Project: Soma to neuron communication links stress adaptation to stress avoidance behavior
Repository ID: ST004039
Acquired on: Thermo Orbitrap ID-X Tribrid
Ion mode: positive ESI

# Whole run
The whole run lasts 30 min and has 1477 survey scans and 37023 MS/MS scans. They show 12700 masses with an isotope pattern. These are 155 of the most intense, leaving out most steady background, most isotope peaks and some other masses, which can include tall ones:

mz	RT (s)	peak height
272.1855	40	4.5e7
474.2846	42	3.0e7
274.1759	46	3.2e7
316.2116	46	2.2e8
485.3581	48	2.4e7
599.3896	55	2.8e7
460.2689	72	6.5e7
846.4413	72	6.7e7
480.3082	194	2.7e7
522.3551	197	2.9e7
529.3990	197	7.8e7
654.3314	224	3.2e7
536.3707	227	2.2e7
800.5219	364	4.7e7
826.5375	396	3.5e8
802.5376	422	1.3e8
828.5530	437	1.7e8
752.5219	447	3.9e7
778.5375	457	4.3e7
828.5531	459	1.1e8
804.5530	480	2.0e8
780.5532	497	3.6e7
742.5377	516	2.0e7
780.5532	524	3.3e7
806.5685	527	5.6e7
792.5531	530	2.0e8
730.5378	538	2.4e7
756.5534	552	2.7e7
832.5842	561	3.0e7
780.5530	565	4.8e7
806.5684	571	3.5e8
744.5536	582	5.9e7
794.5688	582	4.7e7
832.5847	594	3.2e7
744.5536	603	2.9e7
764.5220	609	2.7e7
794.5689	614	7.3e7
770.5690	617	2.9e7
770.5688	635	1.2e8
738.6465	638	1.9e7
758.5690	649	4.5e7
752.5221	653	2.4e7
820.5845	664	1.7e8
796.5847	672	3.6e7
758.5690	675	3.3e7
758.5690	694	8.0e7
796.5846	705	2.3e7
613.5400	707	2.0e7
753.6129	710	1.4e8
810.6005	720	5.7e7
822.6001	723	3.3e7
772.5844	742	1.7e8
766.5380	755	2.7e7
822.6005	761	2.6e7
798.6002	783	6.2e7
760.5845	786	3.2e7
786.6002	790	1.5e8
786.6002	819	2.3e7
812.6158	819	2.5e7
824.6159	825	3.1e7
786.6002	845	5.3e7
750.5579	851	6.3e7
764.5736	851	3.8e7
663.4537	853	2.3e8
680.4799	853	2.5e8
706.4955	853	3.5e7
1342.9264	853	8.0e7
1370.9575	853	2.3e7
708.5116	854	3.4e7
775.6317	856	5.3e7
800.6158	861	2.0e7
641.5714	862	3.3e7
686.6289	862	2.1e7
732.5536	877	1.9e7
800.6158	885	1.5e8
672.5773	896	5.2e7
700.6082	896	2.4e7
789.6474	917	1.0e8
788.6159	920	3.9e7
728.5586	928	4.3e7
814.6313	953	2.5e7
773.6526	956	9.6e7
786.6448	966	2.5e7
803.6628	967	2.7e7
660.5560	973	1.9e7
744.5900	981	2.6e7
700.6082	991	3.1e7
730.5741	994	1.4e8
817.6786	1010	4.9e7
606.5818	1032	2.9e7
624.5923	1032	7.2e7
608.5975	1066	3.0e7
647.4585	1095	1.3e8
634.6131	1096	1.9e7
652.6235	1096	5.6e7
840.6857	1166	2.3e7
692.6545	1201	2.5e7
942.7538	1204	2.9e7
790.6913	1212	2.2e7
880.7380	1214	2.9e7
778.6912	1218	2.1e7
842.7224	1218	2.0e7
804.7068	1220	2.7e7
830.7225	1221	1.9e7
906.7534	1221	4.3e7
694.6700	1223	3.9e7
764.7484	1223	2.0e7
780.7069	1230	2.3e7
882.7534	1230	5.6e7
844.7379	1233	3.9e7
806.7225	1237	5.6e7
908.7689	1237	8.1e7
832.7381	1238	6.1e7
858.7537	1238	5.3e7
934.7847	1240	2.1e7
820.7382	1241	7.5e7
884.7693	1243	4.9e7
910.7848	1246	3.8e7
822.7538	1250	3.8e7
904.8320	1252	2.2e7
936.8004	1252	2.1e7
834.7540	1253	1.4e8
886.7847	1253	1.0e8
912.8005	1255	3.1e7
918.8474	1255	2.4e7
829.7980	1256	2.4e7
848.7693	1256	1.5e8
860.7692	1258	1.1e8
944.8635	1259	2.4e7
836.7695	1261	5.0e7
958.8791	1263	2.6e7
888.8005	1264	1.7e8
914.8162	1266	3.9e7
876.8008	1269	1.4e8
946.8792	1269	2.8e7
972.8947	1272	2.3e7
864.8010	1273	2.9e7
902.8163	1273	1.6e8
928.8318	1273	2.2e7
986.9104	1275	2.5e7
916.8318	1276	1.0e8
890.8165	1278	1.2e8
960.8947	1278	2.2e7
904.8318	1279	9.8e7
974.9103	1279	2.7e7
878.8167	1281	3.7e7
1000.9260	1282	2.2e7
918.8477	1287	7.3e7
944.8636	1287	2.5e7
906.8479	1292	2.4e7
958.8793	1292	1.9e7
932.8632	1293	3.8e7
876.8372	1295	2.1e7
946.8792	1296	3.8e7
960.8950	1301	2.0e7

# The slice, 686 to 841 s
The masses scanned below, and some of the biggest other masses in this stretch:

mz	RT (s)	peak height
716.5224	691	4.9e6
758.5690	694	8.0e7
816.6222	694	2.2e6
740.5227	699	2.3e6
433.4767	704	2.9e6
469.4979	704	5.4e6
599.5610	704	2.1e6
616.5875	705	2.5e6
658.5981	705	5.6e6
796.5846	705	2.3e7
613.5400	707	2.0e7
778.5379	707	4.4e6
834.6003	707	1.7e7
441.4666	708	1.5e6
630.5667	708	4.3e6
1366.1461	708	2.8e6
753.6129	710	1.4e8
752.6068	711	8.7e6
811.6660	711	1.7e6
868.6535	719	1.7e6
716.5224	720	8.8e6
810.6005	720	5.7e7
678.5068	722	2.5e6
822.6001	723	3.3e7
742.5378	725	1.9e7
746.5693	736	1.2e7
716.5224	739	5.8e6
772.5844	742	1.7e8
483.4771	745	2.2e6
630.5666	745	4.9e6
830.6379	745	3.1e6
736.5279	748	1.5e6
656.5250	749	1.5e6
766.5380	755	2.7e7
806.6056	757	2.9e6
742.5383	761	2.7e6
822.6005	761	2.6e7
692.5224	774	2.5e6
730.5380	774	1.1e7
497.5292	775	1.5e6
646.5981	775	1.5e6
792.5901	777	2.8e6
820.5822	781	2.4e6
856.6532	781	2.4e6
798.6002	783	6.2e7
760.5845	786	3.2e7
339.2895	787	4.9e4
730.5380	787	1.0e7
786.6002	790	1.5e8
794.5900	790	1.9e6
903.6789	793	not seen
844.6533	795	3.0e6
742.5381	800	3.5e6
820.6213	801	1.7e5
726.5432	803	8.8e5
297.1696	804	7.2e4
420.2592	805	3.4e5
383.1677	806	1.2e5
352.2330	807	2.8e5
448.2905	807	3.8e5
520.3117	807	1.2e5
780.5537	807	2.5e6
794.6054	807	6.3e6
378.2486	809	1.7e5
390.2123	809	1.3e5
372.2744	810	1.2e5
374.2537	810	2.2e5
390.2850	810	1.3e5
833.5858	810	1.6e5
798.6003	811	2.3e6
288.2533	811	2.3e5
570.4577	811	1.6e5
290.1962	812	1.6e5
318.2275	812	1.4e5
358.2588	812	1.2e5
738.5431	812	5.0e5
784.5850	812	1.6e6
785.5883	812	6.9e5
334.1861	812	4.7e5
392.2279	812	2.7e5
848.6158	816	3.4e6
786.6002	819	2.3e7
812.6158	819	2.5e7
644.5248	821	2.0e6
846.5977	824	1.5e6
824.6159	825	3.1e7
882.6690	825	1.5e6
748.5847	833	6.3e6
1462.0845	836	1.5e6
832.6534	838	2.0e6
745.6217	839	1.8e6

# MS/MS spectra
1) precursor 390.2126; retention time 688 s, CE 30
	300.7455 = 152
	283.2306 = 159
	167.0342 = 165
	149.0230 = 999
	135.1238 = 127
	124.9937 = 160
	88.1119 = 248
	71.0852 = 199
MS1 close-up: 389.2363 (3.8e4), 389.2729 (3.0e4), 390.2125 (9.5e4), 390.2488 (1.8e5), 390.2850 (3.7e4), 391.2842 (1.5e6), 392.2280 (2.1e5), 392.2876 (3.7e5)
Small ions: 88.1119 C5H14N+, 71.0852 C5H11+. The spectrum may be mixed.

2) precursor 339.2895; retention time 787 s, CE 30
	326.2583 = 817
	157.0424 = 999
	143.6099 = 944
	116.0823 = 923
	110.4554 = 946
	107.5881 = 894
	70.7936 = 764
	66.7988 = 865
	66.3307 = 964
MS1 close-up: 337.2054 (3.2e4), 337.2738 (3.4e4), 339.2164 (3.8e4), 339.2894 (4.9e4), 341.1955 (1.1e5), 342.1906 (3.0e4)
Tentative composition C21H39O3+. Possibly formed in the source. Some main peaks are unassigned, so the spectrum may be mixed.

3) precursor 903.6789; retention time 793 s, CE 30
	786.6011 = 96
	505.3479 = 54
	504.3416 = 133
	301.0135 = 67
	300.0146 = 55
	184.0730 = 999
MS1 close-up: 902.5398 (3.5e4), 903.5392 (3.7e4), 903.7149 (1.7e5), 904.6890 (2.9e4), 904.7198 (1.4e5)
Tentative composition C49H96N2O10P+.
Peak formulas, by exact mass:
  m/z 184.0730 C5H15NO4P+

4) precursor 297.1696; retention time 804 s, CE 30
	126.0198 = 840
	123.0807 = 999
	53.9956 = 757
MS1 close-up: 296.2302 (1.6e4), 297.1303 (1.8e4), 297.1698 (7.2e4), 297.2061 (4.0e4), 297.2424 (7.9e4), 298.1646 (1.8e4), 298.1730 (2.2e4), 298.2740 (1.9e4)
Tentative composition C16H25O5+. Another ion of the same compound would help confirm this. The spectrum may be mixed.

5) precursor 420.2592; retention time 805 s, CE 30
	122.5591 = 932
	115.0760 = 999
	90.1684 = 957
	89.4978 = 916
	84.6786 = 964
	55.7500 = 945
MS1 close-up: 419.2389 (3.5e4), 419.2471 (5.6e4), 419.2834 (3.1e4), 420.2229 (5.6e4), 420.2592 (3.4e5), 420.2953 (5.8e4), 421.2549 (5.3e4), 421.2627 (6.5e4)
Tentative composition C20H38NO8+. Another ion of the same compound would help confirm this. Some main peaks are unassigned, so the spectrum may be mixed.

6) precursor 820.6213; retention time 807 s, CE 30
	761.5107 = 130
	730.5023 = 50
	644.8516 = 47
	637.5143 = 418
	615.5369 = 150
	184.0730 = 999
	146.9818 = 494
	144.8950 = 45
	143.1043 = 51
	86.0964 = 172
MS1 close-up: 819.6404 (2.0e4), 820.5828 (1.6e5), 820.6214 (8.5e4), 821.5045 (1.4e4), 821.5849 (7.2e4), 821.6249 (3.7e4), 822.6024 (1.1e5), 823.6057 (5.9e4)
Tentative composition C48H87NO7P+. This spectrum alone may not be enough to confirm it. The spectrum may be mixed.
Peak formulas, by exact mass:
  m/z 637.5143 C35H74O7P+
  m/z 184.0730 C5H15NO4P+
  m/z 86.0964 C5H12N+

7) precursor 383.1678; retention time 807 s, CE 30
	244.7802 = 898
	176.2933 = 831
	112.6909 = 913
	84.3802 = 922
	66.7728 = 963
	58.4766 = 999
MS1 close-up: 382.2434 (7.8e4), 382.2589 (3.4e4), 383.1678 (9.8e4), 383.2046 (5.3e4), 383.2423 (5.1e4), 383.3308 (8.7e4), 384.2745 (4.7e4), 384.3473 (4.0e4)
The ion is C17H28NaO8+. Another ion of the same compound would help confirm this. The spectrum may be mixed.

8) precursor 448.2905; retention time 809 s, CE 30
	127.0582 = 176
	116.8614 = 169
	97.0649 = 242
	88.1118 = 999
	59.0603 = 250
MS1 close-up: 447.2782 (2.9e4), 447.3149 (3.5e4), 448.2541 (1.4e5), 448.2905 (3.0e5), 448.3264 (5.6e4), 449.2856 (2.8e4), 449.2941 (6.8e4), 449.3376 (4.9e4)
Small ions: 97.0649 C6H9O+, 88.1118 C5H14N+, 59.0603 C2H7N2+.

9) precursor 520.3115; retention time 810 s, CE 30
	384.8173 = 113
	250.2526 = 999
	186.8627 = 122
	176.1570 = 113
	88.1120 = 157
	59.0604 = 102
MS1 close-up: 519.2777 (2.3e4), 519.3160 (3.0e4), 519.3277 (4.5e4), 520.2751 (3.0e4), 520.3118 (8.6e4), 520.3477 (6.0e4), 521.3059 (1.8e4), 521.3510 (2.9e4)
Small ions: 88.1120 C5H14N+, 59.0604 C2H7N2+. The spectrum may be mixed.

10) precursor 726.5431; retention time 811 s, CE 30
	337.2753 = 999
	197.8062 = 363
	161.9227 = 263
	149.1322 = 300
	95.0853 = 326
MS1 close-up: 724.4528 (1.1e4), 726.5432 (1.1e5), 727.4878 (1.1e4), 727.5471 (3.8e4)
The ion is C41H77NO7P+. Class: Glycerophospholipids.
Peak formulas, by exact mass:
  m/z 337.2753 C24H35N+•
  m/z 149.1322 C11H17+
  m/z 95.0853 C7H11+

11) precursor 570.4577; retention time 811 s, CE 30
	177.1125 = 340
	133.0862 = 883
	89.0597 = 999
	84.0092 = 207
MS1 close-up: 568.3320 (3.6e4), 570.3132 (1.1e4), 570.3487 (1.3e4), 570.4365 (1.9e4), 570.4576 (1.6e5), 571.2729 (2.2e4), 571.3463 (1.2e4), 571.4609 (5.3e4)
Likely formula C29H60O9 ([M+NH4]+, ion C29H64NO9+). Class: Organooxygen compounds.
Peak formulas, by exact mass:
  m/z 177.1125 C8H17O4+
  m/z 133.0862 C6H13O3+
  m/z 89.0597 C4H9O2+
Candidates for C29H60O9 [M+NH4]+, with the chance of each:
  CCCCCCCCCCCC(C)OCCOCCOCCOCCOCCOCCOCCOCCO, p=0.26
  CCCCCCCCCCCCCOCCOCCOCCOCCOCCOCCOCCOCCO, p=0.14
  CCCCCCCCCCC(CC)OCCOCCOCCOCCOCCOCCOCCOCCO (in silico), p=0.04
  CCCCCCC(CCCCCC)OCCOCCOCCOCCOCCOCCOCCOCCO (in silico), p=0.03
  other, p=0.53

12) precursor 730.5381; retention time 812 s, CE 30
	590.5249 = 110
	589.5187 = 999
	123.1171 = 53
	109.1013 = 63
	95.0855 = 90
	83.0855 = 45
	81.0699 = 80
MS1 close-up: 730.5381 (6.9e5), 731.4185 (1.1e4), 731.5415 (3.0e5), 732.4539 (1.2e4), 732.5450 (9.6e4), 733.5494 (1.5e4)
PE 35:2, C40H76NO8P, [M+H]+; phosphatidylethanolamine by its class-specific fragments. Only the total of carbons and double bonds is known.
Peak formulas, by exact mass:
  m/z 589.5187 C38H69O4+
  m/z 123.1171 C9H15+
  m/z 109.1013 C8H13+
  m/z 95.0855 C7H11+
  m/z 83.0855 C6H11+
  m/z 81.0699 C6H9+

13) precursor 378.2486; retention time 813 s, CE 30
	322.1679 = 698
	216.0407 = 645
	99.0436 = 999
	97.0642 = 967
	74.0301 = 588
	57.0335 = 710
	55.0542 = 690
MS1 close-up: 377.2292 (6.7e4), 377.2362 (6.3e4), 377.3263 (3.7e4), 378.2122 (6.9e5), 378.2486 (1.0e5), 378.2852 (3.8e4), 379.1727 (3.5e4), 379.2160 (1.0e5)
The ion is C18H36NO7+.
Peak formulas, by exact mass:
  m/z 99.0436 C5H7O2+
  m/z 97.0642 C6H9O+
  m/z 57.0335 C3H5O+
  m/z 55.0542 C4H7+

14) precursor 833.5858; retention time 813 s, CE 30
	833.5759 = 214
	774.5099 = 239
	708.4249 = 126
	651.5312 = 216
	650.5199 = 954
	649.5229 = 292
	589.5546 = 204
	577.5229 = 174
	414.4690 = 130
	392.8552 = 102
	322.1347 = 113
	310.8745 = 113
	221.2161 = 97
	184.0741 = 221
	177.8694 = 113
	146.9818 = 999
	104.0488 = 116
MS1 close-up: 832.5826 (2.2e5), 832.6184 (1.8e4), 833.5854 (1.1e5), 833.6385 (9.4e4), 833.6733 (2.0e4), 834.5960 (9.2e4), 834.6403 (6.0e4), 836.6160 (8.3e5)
The ion is C46H84NNaO8P+. What was isolated is the M+1 isotope of that ion. The spectrum may be mixed.

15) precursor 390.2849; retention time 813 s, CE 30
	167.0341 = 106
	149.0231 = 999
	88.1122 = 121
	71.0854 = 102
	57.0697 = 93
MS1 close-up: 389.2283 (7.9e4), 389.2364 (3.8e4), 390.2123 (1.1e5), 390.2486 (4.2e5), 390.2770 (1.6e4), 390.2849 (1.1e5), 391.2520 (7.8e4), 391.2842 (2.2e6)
Tentative composition C20H40NO6+. Another ion of the same compound would help confirm this. The spectrum may be mixed.
Peak formulas, by exact mass:
  m/z 167.0341 C8H7O4+
  m/z 149.0231 C8H5O3+
  m/z 88.1122 C5H14N+
  m/z 71.0854 C5H11+
  m/z 57.0697 C4H9+

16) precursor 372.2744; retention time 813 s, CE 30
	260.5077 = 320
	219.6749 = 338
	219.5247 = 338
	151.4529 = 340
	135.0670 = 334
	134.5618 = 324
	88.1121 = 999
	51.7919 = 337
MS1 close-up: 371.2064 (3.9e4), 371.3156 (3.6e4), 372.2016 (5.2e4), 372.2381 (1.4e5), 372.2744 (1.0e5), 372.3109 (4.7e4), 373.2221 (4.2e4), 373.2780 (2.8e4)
Tentative composition C20H38NO5+. This scan alone may not settle the call. Some main peaks are unassigned, so the spectrum may be mixed. The spectrum may be mixed.

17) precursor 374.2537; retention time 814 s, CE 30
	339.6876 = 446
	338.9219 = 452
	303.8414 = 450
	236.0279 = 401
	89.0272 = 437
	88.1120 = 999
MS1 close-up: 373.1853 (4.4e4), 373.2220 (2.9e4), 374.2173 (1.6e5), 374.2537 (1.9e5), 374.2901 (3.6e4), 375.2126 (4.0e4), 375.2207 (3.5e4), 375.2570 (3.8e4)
Tentative composition C19H36NO6+. This scan alone may not settle the call. Some main peaks are unassigned, so the spectrum may be mixed. The spectrum may be mixed.

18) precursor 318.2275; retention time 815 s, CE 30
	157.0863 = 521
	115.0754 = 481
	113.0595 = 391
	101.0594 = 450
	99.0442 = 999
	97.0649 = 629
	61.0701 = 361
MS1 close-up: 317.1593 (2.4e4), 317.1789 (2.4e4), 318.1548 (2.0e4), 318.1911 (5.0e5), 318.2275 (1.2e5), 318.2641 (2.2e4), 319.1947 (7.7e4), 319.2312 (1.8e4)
Tentative composition C16H32NO5+. The spectrum may be mixed.
Peak formulas, by exact mass:
  m/z 157.0863 C8H13O3+
  m/z 115.0754 C6H11O2+
  m/z 113.0595 C6H9O2+
  m/z 101.0594 C5H9O2+
  m/z 99.0442 C5H7O2+
  m/z 97.0649 C6H9O+

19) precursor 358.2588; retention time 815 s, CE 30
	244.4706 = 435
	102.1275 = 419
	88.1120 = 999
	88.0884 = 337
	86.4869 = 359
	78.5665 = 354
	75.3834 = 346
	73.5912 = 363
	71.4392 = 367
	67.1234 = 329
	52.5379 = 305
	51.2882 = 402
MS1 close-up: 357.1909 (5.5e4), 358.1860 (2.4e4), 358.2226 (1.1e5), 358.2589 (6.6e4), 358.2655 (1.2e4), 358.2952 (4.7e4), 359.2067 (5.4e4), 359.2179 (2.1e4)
Tentative composition C19H36NO5+. This scan alone may not settle the call. Some main peaks are unassigned, so the spectrum may be mixed. The spectrum may be mixed.

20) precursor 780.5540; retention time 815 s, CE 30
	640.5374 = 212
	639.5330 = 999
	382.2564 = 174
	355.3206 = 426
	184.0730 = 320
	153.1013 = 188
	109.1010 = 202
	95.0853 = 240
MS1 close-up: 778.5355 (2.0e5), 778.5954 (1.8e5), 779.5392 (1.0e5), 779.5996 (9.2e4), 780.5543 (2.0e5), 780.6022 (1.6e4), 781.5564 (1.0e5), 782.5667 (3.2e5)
The ion is C44H79NO8P+. Class: Glycerophospholipids.
Peak formulas, by exact mass:
  m/z 639.5330 C42H71O4+
  m/z 355.3206 C22H43O3+
  m/z 184.0730 C5H15NO4P+
  m/z 109.1010 C8H13+
  m/z 95.0853 C7H11+

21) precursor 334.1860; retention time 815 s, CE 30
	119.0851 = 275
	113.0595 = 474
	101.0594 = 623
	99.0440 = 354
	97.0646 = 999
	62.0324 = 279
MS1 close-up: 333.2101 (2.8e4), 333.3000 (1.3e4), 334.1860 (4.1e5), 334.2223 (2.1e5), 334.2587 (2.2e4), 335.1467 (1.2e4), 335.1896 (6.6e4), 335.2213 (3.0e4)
Tentative composition C15H28NO7+.
Peak formulas, by exact mass:
  m/z 119.0851 C9H11+
  m/z 113.0595 C6H9O2+
  m/z 101.0594 C5H9O2+
  m/z 99.0440 C5H7O2+
  m/z 97.0646 C6H9O+

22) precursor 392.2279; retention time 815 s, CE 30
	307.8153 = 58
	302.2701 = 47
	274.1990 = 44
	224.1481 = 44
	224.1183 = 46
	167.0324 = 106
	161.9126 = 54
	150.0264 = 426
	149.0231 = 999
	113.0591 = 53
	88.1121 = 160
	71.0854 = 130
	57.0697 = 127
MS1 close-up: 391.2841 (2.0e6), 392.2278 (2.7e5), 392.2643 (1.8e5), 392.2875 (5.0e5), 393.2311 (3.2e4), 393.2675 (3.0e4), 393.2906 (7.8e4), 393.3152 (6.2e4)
Tentative composition C18H34NO8+. Another ion of the same compound would help confirm this. The spectrum may be mixed.
Peak formulas, by exact mass:
  m/z 224.1481 C9H22NO5+
  m/z 149.0231 C8H5O3+
  m/z 113.0591 C6H9O2+
  m/z 88.1121 C5H14N+
  m/z 71.0854 C5H11+
  m/z 57.0697 C4H9+

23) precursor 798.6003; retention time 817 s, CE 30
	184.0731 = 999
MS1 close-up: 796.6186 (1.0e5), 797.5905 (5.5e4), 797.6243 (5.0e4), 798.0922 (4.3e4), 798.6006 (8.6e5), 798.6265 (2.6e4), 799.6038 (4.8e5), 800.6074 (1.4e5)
Tentative composition C45H85NO8P+.
Peak formulas, by exact mass:
  m/z 184.0731 C5H15NO4P+

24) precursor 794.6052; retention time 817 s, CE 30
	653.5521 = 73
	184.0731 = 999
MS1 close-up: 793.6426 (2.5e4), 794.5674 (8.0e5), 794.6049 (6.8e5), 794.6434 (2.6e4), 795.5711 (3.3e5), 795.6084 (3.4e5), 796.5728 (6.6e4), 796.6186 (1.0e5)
Likely formula C46H84NO7P ([M+H]+, ion C46H85NO7P+). Class: Glycerophospholipids.
Peak formulas, by exact mass:
  m/z 184.0731 C5H15NO4P+

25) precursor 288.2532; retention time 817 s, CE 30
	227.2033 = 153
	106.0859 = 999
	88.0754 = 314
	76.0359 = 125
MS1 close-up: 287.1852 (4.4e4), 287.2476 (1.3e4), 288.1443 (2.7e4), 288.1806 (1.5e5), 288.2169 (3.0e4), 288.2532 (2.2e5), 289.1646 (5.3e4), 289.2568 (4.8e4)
Lauryl diethanolamide, CCCCCCCCCCCC(=O)N(CCO)CCO or a close isomer (C16H33NO3, [M+H]+). Class: Fatty Acyls.
Peak formulas, by exact mass:
  m/z 106.0859 C4H12NO2+
  m/z 88.0754 C4H10NO+
Candidates for C16H33NO3 [M+H]+, with the chance of each:
  Lauryl diethanolamide, CCCCCCCCCCCC(=O)N(CCO)CCO, p=0.16
  other, p=0.84

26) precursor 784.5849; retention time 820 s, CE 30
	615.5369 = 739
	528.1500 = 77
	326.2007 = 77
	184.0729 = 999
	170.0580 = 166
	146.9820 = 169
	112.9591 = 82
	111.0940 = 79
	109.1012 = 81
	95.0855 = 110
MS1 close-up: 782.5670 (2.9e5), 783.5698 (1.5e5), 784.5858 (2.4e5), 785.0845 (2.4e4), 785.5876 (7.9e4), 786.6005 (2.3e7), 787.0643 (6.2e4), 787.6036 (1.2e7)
Likely formula C44H82NO8P ([M+H]+, ion C44H83NO8P+). Class: Glycerophospholipids.
Peak formulas, by exact mass:
  m/z 615.5369 C43H69NO+•
  m/z 184.0729 C5H15NO4P+
  m/z 170.0580 C4H13NO4P+
  m/z 109.1012 C8H13+
  m/z 95.0855 C7H11+
Candidates for C44H82NO8P [M+H]+, with the chance of each:
  CCCCCC=CCC=CCCCCCCCC(=O)OCC(COP(=O)(O)OCCN(C)C)OC(=O)CCCCCCCCC=CCCCCCCCC (in silico), p=0.10
  other, p=0.90

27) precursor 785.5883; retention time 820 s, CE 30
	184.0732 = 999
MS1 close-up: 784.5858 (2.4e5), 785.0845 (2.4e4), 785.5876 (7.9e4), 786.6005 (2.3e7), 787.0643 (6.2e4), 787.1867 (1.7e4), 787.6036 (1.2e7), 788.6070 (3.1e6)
The ion is C44H83NO8P+. Class: Glycerophospholipids. What was isolated is the M+1 isotope of that ion.

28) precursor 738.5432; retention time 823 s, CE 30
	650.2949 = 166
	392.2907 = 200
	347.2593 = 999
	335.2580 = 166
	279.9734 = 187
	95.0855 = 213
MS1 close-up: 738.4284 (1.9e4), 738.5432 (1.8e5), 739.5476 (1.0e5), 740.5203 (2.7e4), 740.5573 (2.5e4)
The ion is C42H77NO7P+. Class: Glycerophospholipids.
Peak formulas, by exact mass:
  m/z 392.2907 C20H43NO4P+
  m/z 347.2593 C25H33N+•
  m/z 335.2580 C21H35O3+
  m/z 95.0855 C7H11+

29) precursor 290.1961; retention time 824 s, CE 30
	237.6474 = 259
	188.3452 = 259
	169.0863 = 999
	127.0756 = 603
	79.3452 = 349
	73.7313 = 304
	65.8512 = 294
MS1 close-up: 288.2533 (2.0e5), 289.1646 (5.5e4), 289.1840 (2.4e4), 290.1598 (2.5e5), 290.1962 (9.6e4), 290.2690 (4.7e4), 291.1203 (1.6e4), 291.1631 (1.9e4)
Tentative composition C14H28NO5+. This scan alone may not settle the call. Some main peaks are unassigned, so the spectrum may be mixed. The spectrum may be mixed.

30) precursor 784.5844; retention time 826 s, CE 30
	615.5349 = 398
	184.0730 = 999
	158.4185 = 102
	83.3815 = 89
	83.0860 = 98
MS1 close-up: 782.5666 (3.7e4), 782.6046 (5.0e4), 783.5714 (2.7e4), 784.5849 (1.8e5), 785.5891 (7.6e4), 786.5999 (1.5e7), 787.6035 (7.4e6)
Likely formula C44H82NO8P ([M+H]+, ion C44H83NO8P+). Class: Glycerophospholipids.
Peak formulas, by exact mass:
  m/z 615.5349 C40H71O4+
  m/z 184.0730 C5H15NO4P+
  m/z 83.0860 C6H11+

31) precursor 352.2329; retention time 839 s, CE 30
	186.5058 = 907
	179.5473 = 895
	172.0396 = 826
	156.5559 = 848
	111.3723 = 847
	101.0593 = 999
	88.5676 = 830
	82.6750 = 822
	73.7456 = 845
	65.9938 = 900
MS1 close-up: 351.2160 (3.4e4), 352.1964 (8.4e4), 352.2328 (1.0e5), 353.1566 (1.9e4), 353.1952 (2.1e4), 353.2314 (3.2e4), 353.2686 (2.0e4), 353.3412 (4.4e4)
The ion is C16H34NO7+. Another ion of the same compound would help confirm this. Some main peaks are unassigned, so the spectrum may be mixed.

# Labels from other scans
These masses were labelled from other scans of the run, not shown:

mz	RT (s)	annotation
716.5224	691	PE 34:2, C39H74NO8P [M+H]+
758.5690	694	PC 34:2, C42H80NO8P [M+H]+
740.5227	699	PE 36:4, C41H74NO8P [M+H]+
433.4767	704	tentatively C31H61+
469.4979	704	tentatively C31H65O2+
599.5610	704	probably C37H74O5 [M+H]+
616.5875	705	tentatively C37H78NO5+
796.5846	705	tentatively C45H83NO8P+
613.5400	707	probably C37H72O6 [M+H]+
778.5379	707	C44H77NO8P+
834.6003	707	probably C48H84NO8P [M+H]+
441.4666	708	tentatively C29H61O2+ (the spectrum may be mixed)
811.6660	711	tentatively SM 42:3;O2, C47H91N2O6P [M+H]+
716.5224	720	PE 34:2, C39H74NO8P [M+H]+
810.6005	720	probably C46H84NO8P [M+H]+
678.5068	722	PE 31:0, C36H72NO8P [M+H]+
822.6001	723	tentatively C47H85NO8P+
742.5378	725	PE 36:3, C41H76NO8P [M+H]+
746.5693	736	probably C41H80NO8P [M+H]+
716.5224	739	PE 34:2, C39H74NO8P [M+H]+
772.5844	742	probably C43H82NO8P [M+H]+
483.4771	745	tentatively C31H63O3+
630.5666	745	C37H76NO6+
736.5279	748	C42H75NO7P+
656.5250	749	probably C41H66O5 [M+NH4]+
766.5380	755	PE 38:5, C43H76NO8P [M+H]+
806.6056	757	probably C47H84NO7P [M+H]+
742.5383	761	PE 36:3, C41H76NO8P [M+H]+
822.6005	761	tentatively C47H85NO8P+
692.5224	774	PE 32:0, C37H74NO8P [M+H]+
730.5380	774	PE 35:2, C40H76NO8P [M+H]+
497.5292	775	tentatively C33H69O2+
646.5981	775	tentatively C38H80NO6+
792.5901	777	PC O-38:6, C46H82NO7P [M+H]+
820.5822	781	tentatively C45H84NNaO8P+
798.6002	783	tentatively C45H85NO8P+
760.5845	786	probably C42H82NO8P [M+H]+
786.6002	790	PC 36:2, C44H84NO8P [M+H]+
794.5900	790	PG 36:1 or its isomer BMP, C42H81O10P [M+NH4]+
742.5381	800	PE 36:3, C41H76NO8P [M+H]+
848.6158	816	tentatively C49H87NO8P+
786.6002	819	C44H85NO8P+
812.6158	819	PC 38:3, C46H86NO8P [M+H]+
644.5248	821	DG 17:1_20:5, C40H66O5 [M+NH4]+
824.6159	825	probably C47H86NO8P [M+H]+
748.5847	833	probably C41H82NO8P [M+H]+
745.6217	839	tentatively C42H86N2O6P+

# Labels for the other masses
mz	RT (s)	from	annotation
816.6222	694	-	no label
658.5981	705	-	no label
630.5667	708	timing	probably [M+NH4]+ of the molecule that gives 613.5400 (C37H72O6)
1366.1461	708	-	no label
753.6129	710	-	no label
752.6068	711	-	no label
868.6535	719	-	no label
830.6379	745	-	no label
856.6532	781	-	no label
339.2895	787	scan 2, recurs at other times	tentatively C21H39O3+ (the spectrum may be mixed) (perhaps background, or a peak's tail)
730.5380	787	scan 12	PE 35:2, C40H76NO8P [M+H]+
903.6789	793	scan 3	tentatively C49H96N2O10P+ (not in the survey scan, so doubtful)
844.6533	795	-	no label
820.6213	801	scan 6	tentatively C48H87NO7P+ (the spectrum may be mixed)
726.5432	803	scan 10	C41H77NO7P+
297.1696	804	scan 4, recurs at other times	tentatively C16H25O5+ (the spectrum may be mixed) (perhaps background, or a peak's tail)
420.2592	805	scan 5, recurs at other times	tentatively C20H38NO8+ (the spectrum may be mixed) (perhaps background, or a peak's tail)
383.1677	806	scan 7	probably C17H28NaO8+ (the spectrum may be mixed)
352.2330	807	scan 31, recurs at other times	probably C16H34NO7+ (the spectrum may be mixed) (perhaps background, or a peak's tail)
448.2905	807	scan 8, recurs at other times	no label (perhaps background, or a peak's tail)
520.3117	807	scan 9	no label
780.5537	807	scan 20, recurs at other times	C44H79NO8P+ (perhaps background, or a peak's tail)
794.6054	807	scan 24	probably C46H84NO7P [M+H]+
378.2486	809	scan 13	C18H36NO7+
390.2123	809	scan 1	no label
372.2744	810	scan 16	tentatively C20H38NO5+ (the spectrum may be mixed)
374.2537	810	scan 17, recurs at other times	tentatively C19H36NO6+ (the spectrum may be mixed) (perhaps background, or a peak's tail)
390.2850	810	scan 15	tentatively C20H40NO6+ (the spectrum may be mixed)
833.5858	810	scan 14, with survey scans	probably an isotope peak of 832.5823
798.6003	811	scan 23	tentatively C45H85NO8P+
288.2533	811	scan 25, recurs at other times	Lauryl diethanolamide or an isomer, C16H33NO3 [M+H]+, usually a lab contaminant (perhaps background, or a peak's tail)
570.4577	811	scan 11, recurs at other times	probably C29H60O9 [M+NH4]+ (perhaps background, or a peak's tail)
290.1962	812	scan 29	tentatively C14H28NO5+ (the spectrum may be mixed)
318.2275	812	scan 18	tentatively C16H32NO5+ (the spectrum may be mixed)
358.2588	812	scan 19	tentatively C19H36NO5+ (the spectrum may be mixed)
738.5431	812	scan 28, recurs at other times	C42H77NO7P+ (perhaps background, or a peak's tail)
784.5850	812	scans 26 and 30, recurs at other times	probably C44H82NO8P [M+H]+ (perhaps background, or a peak's tail)
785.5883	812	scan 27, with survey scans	probably an isotope peak of 784.5850
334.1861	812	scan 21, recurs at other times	tentatively C15H28NO7+ (perhaps background, or a peak's tail)
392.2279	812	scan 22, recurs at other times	tentatively C18H34NO8+ (the spectrum may be mixed) (perhaps background, or a peak's tail)
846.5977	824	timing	probably [M+Na]+ of the molecule that gives 824.6159 (C47H86NO8P)
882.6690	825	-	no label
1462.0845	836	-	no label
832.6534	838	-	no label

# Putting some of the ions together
- At 707 s, 2 masses probably come from one molecule, C37H72O6: 613.5400 [M+H]+ and 630.5667 [M+NH4]+.
- At 825 s, 2 masses probably come from one molecule, C47H86NO8P: 824.6159 [M+H]+ and 846.5977 [M+Na]+.